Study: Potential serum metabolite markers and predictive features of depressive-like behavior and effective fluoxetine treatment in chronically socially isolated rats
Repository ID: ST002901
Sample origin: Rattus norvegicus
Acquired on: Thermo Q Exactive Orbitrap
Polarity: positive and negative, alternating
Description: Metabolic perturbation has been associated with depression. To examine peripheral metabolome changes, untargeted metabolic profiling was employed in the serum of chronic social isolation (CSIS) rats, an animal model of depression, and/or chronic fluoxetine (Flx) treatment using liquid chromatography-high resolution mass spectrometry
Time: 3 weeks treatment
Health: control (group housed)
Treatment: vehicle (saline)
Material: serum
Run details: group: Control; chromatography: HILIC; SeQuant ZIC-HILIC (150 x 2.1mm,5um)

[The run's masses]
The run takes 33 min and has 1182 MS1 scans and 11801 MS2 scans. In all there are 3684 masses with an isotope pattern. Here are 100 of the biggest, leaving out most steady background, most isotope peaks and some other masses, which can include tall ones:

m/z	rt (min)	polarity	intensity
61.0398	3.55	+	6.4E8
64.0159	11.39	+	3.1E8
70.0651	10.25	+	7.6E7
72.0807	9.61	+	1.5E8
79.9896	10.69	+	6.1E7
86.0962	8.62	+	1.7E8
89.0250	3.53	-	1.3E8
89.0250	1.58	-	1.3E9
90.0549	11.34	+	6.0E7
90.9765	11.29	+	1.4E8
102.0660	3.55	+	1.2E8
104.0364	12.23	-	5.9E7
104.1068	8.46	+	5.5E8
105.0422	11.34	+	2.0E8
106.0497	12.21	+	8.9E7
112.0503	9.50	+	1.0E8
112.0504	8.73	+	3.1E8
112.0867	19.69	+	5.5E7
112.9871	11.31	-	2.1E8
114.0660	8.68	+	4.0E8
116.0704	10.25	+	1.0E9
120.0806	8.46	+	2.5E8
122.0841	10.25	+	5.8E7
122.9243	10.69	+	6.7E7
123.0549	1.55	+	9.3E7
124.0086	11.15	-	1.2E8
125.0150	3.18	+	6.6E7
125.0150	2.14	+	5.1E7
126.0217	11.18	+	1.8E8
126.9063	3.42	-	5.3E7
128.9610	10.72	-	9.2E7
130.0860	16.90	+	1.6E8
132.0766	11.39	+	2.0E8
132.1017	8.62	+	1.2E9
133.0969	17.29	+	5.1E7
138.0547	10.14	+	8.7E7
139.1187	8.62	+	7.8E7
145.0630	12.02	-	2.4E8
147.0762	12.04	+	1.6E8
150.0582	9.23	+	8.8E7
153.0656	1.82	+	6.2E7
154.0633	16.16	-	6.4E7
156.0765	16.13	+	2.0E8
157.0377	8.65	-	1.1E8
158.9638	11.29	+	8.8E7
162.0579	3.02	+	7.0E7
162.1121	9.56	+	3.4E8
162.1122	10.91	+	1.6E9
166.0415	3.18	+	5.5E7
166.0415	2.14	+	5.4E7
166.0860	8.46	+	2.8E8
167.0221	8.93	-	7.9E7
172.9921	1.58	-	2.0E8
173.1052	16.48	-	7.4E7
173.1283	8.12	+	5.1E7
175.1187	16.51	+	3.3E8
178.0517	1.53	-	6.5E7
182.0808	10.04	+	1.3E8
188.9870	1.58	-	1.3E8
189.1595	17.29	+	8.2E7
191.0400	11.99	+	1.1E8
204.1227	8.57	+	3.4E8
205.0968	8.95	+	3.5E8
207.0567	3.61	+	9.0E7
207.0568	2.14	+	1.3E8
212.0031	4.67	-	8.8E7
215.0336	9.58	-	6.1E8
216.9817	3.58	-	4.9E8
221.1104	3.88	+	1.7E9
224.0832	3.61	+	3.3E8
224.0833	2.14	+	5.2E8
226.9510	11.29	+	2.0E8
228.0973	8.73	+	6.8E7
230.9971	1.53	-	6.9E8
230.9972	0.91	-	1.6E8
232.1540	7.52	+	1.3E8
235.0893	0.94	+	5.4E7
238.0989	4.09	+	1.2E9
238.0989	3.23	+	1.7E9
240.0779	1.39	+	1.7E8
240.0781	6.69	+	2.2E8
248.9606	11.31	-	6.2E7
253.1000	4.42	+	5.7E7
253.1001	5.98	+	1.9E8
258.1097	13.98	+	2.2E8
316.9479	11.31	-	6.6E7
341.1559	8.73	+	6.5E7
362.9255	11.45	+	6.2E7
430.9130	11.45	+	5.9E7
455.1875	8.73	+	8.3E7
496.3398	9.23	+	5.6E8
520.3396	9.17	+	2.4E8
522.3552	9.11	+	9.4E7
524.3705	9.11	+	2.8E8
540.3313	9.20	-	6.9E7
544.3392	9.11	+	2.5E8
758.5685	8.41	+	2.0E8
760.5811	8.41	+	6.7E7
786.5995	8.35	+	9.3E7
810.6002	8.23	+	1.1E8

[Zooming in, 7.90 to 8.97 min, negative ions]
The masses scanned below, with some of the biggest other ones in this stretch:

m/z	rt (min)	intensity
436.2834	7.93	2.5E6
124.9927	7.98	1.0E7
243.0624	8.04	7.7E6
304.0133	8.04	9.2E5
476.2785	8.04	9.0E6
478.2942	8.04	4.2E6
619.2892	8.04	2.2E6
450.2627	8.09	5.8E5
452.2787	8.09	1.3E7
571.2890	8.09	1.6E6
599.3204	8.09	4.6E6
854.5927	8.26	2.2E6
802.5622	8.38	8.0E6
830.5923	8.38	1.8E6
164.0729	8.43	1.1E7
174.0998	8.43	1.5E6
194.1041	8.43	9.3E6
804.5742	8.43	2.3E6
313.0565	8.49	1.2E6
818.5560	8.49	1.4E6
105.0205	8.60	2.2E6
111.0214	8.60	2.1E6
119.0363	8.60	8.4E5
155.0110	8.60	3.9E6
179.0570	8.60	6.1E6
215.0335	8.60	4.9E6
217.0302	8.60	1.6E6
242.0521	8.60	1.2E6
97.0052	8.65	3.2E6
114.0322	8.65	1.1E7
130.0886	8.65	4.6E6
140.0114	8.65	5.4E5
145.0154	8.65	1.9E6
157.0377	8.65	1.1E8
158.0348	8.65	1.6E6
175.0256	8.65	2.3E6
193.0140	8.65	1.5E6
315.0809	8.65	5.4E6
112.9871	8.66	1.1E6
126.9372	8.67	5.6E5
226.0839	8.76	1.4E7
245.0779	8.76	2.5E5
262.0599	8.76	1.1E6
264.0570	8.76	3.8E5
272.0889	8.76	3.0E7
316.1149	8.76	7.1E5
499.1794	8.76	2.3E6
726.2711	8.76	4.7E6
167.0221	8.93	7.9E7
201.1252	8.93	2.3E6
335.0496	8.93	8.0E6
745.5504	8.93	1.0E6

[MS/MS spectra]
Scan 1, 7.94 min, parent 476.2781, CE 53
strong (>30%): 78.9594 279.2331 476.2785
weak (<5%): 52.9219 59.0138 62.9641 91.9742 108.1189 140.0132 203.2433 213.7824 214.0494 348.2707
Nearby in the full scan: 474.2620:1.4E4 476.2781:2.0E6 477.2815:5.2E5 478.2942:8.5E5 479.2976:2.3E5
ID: Lipid: LPE 18:2 (C23H44NO7P, [M-H]-).
Peak formulas, by exact mass: 78.9594 O3P-; 140.0132 C2H7NO4P-; 279.2331 C18H31O2- (loss of C5H12NO5P); 476.2785 C23H43NO7P- (precursor)

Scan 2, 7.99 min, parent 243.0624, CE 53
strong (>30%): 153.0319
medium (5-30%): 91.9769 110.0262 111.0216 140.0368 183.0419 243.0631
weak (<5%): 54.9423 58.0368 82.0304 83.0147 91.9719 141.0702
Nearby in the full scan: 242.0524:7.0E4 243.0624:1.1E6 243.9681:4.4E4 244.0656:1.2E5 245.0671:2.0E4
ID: Ion formula C9H11N2O6-; adduct and structure open.
Peak formulas, by exact mass: 82.0304 C4H4NO- (loss of C5H7NO5); 83.0147 C4H3O2- (loss of C5H8N2O4); 140.0368 C6H6NO3- (loss of C3H5NO3); 153.0319 C6H5N2O3- (loss of C3H6O3); 183.0419 C7H7N2O4- (loss of C2H4O2); 243.0631 C9H11N2O6- (precursor)

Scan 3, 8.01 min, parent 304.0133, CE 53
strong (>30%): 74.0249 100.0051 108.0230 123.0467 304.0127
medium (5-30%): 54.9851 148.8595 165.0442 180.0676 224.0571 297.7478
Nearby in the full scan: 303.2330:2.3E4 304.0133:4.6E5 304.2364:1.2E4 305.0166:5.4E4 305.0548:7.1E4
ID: Likely formula C10H11NO8S ([M-H]-, ion C10H10NO8S-). Likely class: Carboxylic acids and derivatives.
Peak formulas, by exact mass: 74.0249 C2H4NO2-; 100.0051 C3H2NO3-; 108.0230 C6H4O2-•; 165.0442 C8H7NO3-•; 180.0676 C9H10NO3- (loss of CO5S); 224.0571 C10H10NO5- (loss of SO3); 304.0127 C10H10NO8S- (precursor)
Ranked candidates for C10H11NO8S [M-H]-: COc1cc(C(=O)NCC(=O)O)ccc1OS(=O)(=O)O (in silico) (20%); not listed (80%)

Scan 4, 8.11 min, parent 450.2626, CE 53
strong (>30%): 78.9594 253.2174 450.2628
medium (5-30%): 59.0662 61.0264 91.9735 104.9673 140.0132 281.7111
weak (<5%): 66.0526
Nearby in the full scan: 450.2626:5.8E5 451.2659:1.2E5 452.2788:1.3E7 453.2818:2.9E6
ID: Fragments are those of a lysophosphatidylethanolamine. Mass fits LPE 16:1, C21H42NO7P, as [M-H]-.
Peak formulas, by exact mass: 78.9594 O3P-; 140.0132 C2H7NO4P-; 253.2174 C16H29O2- (loss of C5H12NO5P); 450.2628 C21H41NO7P- (precursor)

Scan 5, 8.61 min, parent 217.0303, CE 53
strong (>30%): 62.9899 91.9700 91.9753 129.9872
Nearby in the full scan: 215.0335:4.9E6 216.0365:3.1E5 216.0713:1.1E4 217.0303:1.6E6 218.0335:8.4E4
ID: Reads as inorganic or metal-containing ion.

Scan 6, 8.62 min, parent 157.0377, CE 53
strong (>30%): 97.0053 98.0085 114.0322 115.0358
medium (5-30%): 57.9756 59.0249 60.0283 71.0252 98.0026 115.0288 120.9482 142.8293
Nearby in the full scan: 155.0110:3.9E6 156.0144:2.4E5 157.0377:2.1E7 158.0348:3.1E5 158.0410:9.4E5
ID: Likely formula C4H6N4O3 ([M-H]-, ion C4H5N4O3-). Much of the strong signal is not assigned to this ion.

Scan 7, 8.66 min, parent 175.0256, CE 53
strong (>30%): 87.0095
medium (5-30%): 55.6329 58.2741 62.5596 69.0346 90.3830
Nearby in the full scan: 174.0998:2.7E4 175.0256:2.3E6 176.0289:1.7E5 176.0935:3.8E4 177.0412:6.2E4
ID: Tentative composition C6H7O6-.
Peak formulas, by exact mass: 69.0346 C4H5O- (loss of C2H2O5); 87.0095 C3H3O3- (loss of C3H4O3)

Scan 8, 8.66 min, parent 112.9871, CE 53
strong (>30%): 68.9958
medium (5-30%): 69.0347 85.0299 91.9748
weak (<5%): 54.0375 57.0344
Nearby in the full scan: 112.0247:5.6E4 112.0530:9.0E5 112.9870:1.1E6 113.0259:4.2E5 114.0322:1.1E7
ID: No confident formula. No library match.

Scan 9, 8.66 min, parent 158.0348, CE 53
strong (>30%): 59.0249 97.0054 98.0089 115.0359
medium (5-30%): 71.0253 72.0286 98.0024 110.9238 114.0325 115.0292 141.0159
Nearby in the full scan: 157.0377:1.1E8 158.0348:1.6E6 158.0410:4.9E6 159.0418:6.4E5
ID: No confident formula. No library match. The spectrum may be mixed.

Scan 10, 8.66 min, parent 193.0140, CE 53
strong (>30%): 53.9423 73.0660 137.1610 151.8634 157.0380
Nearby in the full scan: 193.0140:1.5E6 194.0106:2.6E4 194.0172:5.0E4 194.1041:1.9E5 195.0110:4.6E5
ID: Comes out with scan 6, and the two masses fit one molecule, C4H6N4O3, as [M-H]- there and [M+Cl]- here. Without that clue: Tentative composition C9H5O5-. Much of the strong signal is not assigned to this ion.

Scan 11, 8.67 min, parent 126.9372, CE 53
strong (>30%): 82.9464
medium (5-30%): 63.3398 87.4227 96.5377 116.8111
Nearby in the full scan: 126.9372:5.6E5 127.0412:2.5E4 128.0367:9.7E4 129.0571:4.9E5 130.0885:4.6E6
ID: Reads as inorganic or metal-containing ion. A better scan would help confirm this.

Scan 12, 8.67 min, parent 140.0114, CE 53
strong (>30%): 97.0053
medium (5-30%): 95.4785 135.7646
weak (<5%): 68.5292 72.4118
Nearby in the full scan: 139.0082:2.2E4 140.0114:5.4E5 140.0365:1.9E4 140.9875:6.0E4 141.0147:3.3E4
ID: Tentative composition C2H7NO4P-. A better scan would help confirm this.
Peak formulas, by exact mass: 97.0053 CH6O3P- (loss of HNCO)
Ranked candidates for C2H8NO4P [M-H]-: Ethanolamine phosphate, NCCOP(=O)(O)O (25%); (1-amino-1-hydroxyethyl)phosphonic acid, CC(N)(O)P(=O)(O)O (3%); not listed (72%)

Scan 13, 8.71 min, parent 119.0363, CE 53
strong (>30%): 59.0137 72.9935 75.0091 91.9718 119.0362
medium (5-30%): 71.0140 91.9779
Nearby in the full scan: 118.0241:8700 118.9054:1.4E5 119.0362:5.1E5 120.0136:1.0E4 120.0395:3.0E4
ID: Tentative composition C5H3N4-. This ion alone may not settle the call. Much of the strong signal is not assigned to this ion.

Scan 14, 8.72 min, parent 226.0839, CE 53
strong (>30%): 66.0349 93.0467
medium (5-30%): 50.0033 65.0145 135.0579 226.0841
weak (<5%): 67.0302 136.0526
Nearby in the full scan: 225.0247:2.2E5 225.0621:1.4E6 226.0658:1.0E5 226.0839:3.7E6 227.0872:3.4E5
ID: Likely Deoxycytidine, N=c1ccn(C2CC(O)C(CO)O2)c(O)n1 (C9H13N3O4, [M-H]-).
Peak formulas, by exact mass: 50.0033 C3N- (loss of C6H12N2O4); 65.0145 C3HN2- (loss of C6H11NO4); 66.0349 C4H4N- (loss of C5H8N2O4); 93.0467 C5H5N2- (loss of C4H7NO4); 226.0841 C9H12N3O4- (precursor)
Ranked candidates for C9H13N3O4 [M-H]-: Deoxycytidine, N=c1ccn(C2CC(O)C(CO)O2)c(O)n1 (89%); not listed (11%)

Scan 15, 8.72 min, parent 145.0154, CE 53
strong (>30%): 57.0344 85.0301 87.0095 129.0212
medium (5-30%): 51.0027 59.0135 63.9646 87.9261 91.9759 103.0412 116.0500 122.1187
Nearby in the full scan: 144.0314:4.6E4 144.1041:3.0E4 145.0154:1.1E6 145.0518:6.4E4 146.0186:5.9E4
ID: No confident formula. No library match.

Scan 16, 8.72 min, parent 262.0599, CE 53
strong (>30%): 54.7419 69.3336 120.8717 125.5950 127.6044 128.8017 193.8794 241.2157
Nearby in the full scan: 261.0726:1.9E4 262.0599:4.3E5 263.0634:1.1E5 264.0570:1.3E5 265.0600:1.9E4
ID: Appears at about the same time as scan 14, and together they fit one molecule, C9H13N3O4, as [M-H]- there and [M+Cl]- here. That would make the ion C9H13ClN3O4-.

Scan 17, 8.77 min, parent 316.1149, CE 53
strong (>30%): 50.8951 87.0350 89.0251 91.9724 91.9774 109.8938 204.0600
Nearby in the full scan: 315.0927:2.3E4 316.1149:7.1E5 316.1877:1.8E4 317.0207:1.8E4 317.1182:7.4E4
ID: Tentative composition C12H18N3O7-. This ion alone may not settle the call. Much of the strong signal is not assigned to this ion.

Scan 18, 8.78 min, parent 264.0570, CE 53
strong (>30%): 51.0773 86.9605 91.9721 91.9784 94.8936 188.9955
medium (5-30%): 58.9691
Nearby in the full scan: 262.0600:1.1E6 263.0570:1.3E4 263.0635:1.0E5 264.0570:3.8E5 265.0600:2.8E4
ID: Reads as inorganic or metal-containing ion.

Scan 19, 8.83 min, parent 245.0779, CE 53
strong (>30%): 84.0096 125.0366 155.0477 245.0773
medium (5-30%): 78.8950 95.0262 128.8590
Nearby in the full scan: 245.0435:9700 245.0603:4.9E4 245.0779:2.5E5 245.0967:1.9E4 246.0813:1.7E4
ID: Likely 5,6-Dihydrouridine, O=C1CCN(C2OC(CO)C(O)C2O)C(=O)N1 (C9H14N2O6, [M-H]-). A better scan would help confirm this.
Peak formulas, by exact mass: 84.0096 C3H2NO2- (loss of C6H11NO4); 95.0262 C4H3N2O- (loss of C5H10O5); 125.0366 C5H5N2O2- (loss of C4H8O4); 155.0477 C6H7N2O3- (loss of C3H6O3); 245.0773 C9H13N2O6- (precursor)
Ranked candidates for C9H14N2O6 [M-H]-: 5,6-Dihydrouridine, O=C1CCN(C2OC(CO)C(O)C2O)C(=O)N1 (73%); not listed (27%)

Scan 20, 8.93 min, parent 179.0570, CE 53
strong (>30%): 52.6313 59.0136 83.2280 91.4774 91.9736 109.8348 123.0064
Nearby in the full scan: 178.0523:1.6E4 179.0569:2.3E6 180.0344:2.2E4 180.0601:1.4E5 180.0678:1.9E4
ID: Tentative composition C7H7N4O2-. A better scan would help confirm this. Much of the strong signal is not assigned to this ion.

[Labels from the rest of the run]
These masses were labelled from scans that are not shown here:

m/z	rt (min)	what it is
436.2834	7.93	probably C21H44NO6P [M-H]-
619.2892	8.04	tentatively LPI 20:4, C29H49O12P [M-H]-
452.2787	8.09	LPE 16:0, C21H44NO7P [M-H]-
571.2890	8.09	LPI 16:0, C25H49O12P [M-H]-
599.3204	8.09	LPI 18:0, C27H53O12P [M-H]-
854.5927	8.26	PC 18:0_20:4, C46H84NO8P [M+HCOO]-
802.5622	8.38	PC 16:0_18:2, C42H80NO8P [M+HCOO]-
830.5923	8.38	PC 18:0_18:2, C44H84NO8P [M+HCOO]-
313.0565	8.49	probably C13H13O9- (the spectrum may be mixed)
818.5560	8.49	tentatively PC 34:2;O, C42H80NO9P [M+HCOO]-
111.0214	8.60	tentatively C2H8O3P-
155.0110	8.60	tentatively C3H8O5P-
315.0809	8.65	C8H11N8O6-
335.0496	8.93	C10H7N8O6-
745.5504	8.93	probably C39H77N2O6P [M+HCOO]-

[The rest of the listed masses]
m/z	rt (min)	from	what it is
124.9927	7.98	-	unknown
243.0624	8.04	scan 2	C9H11N2O6-
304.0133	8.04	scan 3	probably C10H11NO8S [M-H]-
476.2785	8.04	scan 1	LPE 18:2, C23H44NO7P [M-H]-
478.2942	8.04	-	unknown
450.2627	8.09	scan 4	LPE 16:1, C21H42NO7P [M-H]-
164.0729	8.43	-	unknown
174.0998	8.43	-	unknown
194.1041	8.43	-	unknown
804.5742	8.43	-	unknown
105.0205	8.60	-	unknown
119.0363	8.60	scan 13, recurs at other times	tentatively C5H3N4- (the spectrum may be mixed) (perhaps background, or a peak's tail)
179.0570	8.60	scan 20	tentatively C7H7N4O2- (the spectrum may be mixed), which with 215.0335 and 242.0521 fits [M-H]- of C7H8N4O2
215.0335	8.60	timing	probably [M+Cl]- of the molecule that gives 179.0570 (tentatively C7H8N4O2)
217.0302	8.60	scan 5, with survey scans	probably an isotope peak of 215.0335
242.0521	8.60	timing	probably [M+NO3]- of the molecule that gives 179.0570 (tentatively C7H8N4O2)
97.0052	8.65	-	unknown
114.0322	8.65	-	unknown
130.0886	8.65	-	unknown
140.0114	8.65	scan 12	tentatively C2H7NO4P-
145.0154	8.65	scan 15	unknown
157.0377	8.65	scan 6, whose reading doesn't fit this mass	unknown
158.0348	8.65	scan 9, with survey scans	probably an isotope peak of 157.0377
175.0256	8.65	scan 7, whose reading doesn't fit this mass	unknown
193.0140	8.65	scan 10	tentatively C9H5O5- (the spectrum may be mixed)
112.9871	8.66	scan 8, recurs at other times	unknown (perhaps background, or a peak's tail)
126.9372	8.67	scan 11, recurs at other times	probably an inorganic or metal-containing ion (perhaps background, or a peak's tail)
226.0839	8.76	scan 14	likely Deoxycytidine, C9H13N3O4 [M-H]-
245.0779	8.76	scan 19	likely 5,6-Dihydrouridine, C9H14N2O6 [M-H]-
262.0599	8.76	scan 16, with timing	probably [M+Cl]- of the molecule that gives 226.0839 (likely Deoxycytidine)
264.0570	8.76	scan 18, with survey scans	probably an isotope peak of 262.0599
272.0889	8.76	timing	probably [M+HCOO]- of the molecule that gives 226.0839 (likely Deoxycytidine)
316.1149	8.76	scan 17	tentatively C12H18N3O7- (the spectrum may be mixed)
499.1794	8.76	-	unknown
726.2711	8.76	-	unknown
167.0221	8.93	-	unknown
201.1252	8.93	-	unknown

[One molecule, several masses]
- At 8.60 min, 3 masses probably come from one molecule, C7H8N4O2: 179.0570 [M-H]-, 215.0335 [M+Cl]- and 242.0521 [M+NO3]-.
- At 8.76 min, 3 masses probably come from one molecule, likely Deoxycytidine (C9H13N3O4): 226.0839 [M-H]-, 272.0889 [M+HCOO]- and 262.0599 [M+Cl]-.